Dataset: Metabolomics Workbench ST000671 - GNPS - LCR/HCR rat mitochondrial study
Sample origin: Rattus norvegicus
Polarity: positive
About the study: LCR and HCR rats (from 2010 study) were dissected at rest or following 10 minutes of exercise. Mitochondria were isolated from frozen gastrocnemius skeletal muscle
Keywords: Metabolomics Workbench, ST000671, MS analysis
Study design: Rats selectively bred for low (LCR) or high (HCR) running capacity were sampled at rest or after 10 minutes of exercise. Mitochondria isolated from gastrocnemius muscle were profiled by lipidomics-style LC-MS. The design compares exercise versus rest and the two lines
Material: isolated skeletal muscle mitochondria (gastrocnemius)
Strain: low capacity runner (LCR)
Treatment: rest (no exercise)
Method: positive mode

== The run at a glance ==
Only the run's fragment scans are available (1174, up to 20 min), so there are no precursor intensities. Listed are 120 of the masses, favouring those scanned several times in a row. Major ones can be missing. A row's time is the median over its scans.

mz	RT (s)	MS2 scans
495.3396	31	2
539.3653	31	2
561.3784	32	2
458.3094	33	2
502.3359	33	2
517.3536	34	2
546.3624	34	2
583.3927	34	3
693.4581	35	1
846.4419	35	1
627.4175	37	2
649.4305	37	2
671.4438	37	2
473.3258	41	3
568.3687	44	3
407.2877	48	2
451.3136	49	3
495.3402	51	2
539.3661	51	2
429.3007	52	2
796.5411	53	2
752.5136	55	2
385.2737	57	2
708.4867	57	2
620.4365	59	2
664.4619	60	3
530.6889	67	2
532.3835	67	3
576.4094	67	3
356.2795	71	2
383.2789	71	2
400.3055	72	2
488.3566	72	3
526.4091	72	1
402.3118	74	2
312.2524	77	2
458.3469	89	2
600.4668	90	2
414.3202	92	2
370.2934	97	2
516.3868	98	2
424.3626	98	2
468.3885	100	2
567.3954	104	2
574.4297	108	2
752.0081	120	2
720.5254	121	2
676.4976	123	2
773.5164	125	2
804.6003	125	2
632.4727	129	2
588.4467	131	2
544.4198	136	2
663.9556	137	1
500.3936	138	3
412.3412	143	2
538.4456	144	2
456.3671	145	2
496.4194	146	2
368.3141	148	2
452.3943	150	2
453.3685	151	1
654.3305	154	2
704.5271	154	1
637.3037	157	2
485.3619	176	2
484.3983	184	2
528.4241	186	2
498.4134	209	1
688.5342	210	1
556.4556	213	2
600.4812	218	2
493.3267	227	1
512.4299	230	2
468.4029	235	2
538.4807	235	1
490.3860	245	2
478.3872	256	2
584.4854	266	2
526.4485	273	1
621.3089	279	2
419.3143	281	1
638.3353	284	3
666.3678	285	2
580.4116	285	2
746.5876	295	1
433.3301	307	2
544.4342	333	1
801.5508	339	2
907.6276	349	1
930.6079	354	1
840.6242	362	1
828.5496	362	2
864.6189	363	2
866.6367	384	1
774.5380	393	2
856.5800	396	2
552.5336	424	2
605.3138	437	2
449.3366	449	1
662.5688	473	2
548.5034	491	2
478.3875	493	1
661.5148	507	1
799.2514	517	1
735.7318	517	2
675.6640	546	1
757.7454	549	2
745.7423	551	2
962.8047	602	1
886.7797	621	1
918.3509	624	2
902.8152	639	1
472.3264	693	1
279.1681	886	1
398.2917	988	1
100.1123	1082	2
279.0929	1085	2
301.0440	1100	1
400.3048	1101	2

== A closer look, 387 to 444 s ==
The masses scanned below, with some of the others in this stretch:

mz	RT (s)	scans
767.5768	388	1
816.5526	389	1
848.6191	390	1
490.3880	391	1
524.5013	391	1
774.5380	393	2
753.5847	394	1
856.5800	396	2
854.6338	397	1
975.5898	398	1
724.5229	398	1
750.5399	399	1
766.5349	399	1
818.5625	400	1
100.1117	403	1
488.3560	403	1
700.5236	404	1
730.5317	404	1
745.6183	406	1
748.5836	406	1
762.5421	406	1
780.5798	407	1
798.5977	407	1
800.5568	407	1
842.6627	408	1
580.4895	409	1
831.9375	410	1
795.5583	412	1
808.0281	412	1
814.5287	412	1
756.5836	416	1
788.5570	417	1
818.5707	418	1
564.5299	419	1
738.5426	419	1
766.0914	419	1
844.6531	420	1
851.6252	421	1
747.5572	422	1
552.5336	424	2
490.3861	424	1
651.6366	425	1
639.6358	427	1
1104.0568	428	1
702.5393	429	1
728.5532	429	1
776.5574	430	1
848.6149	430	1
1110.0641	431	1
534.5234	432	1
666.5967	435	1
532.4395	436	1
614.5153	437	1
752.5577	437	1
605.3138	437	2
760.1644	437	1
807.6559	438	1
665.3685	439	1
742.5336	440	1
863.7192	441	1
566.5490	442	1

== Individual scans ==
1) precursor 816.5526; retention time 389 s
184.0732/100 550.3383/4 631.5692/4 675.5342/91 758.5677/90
Ion formula probably C47H79NO8P+.
Peaks: 184.0732 C5H15NO4P+; 675.5342 C45H71O4+

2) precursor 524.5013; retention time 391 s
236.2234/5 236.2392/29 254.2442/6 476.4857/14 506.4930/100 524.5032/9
Mass differences fit H2O to 506.4930. Ranked ion formulas (unconfirmed): C33H66NO3+, score 0.92. Top candidate: [M+H]+ of C33H65NO3.

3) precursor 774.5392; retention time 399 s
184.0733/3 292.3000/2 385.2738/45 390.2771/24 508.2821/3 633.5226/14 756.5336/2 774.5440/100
Ion formula C45H77NO7P+; adduct and structure open. Likely class: Glycerophospholipids.
Peaks: 184.0733 C5H15NO4P+; 385.2738 C25H37O3+; 390.2771 C20H41NO4P+; 508.2821 C27H43NO6P+; 756.5336 C45H75NO6P+; 774.5440 C45H77NO7P+ (precursor)

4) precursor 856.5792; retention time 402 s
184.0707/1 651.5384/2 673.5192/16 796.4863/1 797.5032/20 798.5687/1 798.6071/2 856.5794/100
Ion formula probably C48H84NNaO8P+. A better scan would help confirm this.

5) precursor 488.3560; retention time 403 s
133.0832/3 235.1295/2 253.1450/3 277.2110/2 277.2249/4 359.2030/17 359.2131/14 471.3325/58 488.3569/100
Ion formula probably C26H50NO7+.
Structure candidates for C26H46O7 [M+NH4]+, most likely first: 0.37 CC(C)(C)CC(C)(C)c1ccc(OCCOCCOCCOCCOCCOCCO)cc1; 0.63 something else
Peaks: 253.1450 C14H21O4+; 471.3325 C26H47O7+; 488.3569 C26H50NO7+ (precursor)

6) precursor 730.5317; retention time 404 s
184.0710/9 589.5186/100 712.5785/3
Ion formula probably C40H77NO8P+. Likely class: Glycerophospholipids. A better scan would help confirm this.
Peaks: 589.5186 C38H69O4+

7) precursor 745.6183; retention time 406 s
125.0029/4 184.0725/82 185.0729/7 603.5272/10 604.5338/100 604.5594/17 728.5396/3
Lipid: SM 37:1;O2 (C42H85N2O6P, [M+H]+). Only the total of carbons and double bonds is known.
Peaks: 184.0725 C5H15NO4P+

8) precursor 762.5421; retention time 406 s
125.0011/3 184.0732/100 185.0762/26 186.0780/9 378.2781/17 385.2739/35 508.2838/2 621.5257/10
Ion formula probably C44H77NO7P+. Likely class: Glycerophospholipids.
Peaks: 184.0732 C5H15NO4P+; 385.2739 C25H37O3+; 621.5257 C42H69O3+

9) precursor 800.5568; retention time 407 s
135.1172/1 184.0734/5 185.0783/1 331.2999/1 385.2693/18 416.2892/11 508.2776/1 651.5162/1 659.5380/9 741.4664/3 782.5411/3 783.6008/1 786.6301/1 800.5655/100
Mass differences fit C2H8NO4P to 659.5380. By mass alone: 135.1172 C10H15+.

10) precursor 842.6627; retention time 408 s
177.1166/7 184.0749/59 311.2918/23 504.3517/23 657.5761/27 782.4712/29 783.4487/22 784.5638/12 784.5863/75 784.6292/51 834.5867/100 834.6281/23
Lipid: PC 40:2 (C48H92NO8P, [M+H]+).
Peaks: 184.0749 C12H10NO+; 784.5863 C44H83NO8P+

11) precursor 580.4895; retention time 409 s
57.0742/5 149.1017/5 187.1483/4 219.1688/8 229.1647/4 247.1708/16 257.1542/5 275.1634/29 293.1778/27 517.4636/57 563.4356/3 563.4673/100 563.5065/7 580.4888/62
Likely formula C35H62O5 ([M+NH4]+, ion C35H66NO5+).
Peaks: 187.1483 C14H19+; 247.1708 C16H23O2+; 257.1542 C17H21O2+; 275.1634 C17H23O3+; 517.4636 C34H61O3+; 563.4673 C35H63O5+; 580.4888 C35H66NO5+ (precursor)

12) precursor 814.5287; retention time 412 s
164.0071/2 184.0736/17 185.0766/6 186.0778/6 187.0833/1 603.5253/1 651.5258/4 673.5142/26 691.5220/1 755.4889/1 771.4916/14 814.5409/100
Ion formula probably C45H78NNaO8P+. Likely class: Glycerophospholipids.
Peaks: 771.4916 C43H73NaO8P+; 814.5409 C45H78NNaO8P+ (precursor)

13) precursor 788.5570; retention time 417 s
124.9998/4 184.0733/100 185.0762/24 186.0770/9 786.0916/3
Lipid: PC O-38:8 (C46H78NO7P, [M+H]+).
Peaks: 184.0733 C5H15NO4P+

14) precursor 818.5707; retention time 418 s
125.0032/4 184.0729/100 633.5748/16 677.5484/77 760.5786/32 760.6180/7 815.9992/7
Ion formula probably C47H81NO8P+. Likely class: Glycerophospholipids.
Peaks: 184.0729 C5H15NO4P+; 760.5786 C46H81O6P+•

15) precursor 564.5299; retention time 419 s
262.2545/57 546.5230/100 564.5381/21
Ion formula probably C36H70NO3+. A better scan would help confirm this.
Peaks: 262.2545 C18H32N+; 546.5230 C36H68NO2+; 564.5381 C36H70NO3+ (precursor)

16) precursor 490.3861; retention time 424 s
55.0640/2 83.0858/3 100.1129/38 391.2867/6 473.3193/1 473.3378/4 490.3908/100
Likely formula C30H51NO4 ([M+H]+, ion C30H52NO4+).
Peaks: 83.0858 C6H11+; 100.1129 C6H14N+; 490.3908 C30H52NO4+ (precursor)

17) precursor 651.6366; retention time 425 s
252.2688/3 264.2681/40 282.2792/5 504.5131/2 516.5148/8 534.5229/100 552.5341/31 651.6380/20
Lipid Cer 41:2;O2 (C41H79NO3, [M+NH4]+); chains and positions are not fixed.
Peaks: 264.2681 C18H34N+; 282.2792 C18H36NO+; 534.5229 C35H68NO2+; 552.5341 C35H70NO3+; 651.6380 C41H83N2O3+ (precursor)

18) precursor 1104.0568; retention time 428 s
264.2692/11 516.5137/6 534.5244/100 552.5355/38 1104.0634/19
Ion formula probably C70H139N2O6+. Some main peaks are unassigned, so the spectrum may be mixed.

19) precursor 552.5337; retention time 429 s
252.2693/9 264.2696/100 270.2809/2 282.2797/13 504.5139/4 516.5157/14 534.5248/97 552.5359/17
The fragments point to ceramide: Cer 18:1;O2/17:0, C35H69NO3, [M+H]+.
Peaks: 252.2693 C17H34N+; 264.2696 C18H34N+; 282.2797 C18H36NO+; 516.5157 C35H66NO+; 534.5248 C35H68NO2+; 552.5359 C35H70NO3+ (precursor)

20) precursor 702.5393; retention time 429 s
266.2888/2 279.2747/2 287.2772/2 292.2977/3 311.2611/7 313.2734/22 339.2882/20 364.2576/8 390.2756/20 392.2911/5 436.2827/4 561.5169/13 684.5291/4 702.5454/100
Likely formula C39H76NO7P ([M+H]+, ion C39H77NO7P+). Likely class: Glycerophospholipids.
Peaks: 311.2611 C22H33N+•; 313.2734 C19H37O3+; 339.2882 C21H39O3+; 390.2756 C20H41NO4P+; 392.2911 C20H43NO4P+; 436.2827 C21H43NO6P+; 702.5454 C39H77NO7P+ (precursor)

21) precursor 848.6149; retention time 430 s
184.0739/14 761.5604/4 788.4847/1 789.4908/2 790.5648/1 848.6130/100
Ion formula probably C49H87NO8P+. Likely class: Glycerophospholipids.
Peaks: 184.0739 C5H15NO4P+; 848.6130 C49H87NO8P+ (precursor)

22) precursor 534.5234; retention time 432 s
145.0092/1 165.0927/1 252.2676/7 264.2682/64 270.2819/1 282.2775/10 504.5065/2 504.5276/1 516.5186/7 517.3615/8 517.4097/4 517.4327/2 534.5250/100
Ion formula C35H68NO2+; adduct and structure open. This ion alone may not settle the call.
Peaks: 252.2676 C17H34N+; 264.2682 C18H34N+; 534.5250 C35H68NO2+ (precursor)

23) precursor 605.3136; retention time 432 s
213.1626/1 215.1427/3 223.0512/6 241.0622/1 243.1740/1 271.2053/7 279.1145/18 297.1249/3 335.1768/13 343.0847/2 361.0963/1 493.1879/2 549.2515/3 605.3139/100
[M+H]+, C33H50O6P2, c1(OP2OCC3(COP(Oc4ccc(C(C)(C)C)cc4C(C)(C)C)OC3)CO2)ccc(C(C)(C)C)cc1C(C)(C)C, Bis (2,4-di-tert-butylphenyl) pentaerythritol diphosphite [level 2] A positional isomer or stereoisomer could give the same spectrum.
Peaks: 215.1427 C15H19O+; 223.0512 C11H12O3P+; 243.1740 C17H23O+; 271.2053 C19H27O+; 279.1145 C15H20O3P+; 605.3139 C33H51O6P2+ (precursor)

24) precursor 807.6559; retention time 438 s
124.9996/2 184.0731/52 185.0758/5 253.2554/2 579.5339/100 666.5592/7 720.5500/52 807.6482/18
Ion formula probably C44H92N2O8P+.
Peaks: 184.0731 C5H15NO4P+; 579.5339 C37H71O4+

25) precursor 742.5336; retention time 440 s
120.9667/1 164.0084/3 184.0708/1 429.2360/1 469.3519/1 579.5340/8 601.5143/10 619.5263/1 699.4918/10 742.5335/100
Ion formula probably C39H78NNaO8P+. Likely class: Glycerophospholipids.
Peaks: 164.0084 C2H8NNaO4P+; 429.2360 C20H39NaO6P+; 601.5143 C37H70NaO4+; 619.5263 C37H72NaO5+; 699.4918 C37H73NaO8P+; 742.5335 C39H78NNaO8P+ (precursor)

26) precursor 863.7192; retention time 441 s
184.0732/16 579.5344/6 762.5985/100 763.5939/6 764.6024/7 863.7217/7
Likely formula C48H96NO8P ([M+NH4]+, ion C48H100N2O8P+). Likely class: Glycerophospholipids.
Peaks: 184.0732 C5H15NO4P+; 579.5344 C37H71O4+; 762.5985 C42H85NO8P+; 763.5939 C41H84N2O8P+; 863.7217 C48H100N2O8P+ (precursor)

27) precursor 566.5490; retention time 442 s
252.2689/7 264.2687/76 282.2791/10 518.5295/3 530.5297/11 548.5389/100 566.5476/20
Level 3: Cer 18:1;O2/18:0 | C36H71NO3 | [M+H]+.
Peaks: 252.2689 C17H34N+; 264.2687 C18H34N+; 282.2791 C18H36NO+; 530.5297 C36H68NO+; 548.5389 C36H70NO2+; 566.5476 C36H72NO3+ (precursor)

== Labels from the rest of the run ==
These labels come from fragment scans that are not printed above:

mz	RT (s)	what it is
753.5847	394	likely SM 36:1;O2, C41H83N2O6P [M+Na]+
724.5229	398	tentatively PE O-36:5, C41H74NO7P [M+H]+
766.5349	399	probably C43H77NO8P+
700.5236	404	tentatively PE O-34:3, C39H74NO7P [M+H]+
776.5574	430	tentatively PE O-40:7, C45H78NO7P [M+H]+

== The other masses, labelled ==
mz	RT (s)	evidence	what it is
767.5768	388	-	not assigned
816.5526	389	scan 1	tentatively C47H79NO8P+
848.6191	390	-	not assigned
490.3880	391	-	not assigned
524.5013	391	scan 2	not assigned
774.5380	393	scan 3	C45H77NO7P+
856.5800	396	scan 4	tentatively C48H84NNaO8P+
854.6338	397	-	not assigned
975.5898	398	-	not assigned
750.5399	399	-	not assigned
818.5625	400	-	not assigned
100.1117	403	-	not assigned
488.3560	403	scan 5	tentatively C26H50NO7+
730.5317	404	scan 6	tentatively C40H77NO8P+
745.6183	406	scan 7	SM 37:1;O2, C42H85N2O6P [M+H]+
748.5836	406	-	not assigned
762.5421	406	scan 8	tentatively C44H77NO7P+
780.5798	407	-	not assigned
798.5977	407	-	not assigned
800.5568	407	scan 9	not assigned
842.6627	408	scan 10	PC 40:2, C48H92NO8P [M+H]+
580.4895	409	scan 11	probably C35H62O5 [M+NH4]+
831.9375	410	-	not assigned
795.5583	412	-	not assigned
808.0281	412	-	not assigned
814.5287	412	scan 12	tentatively C45H78NNaO8P+
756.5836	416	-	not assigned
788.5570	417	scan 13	PC O-38:8, C46H78NO7P [M+H]+
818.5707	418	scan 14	tentatively C47H81NO8P+
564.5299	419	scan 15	tentatively C36H70NO3+
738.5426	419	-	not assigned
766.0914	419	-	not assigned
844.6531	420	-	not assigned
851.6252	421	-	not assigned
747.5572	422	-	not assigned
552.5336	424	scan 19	Cer 18:1;O2/17:0, C35H69NO3 [M+H]+
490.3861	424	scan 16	probably C30H51NO4 [M+H]+
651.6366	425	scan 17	Cer 41:2;O2, C41H79NO3 [M+NH4]+
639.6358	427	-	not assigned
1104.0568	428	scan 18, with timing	probably [2M+H]+ of the molecule that gives 552.5336 (Cer 18:1;O2/17:0)
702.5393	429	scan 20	probably C39H76NO7P [M+H]+
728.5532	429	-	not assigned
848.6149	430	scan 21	tentatively C49H87NO8P+
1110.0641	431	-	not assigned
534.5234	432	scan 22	probably C35H68NO2+
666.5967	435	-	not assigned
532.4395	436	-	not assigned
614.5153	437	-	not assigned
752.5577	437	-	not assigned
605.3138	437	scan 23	putatively Bis (2,4-di-tert-butylphenyl) pentaerythritol diphosphite, C33H50O6P2 [M+H]+, usually a lab contaminant
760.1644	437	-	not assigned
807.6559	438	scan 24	tentatively C44H92N2O8P+
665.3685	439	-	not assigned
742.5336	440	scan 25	tentatively C39H78NNaO8P+
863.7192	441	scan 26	probably C48H96NO8P [M+NH4]+
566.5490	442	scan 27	Cer 18:1;O2/18:0, C36H71NO3 [M+H]+

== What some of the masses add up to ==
- At 424 s, 2 masses probably come from one molecule, Cer 18:1;O2/17:0 (C35H69NO3): 552.5336 [M+H]+ and 1104.0568 [2M+H]+.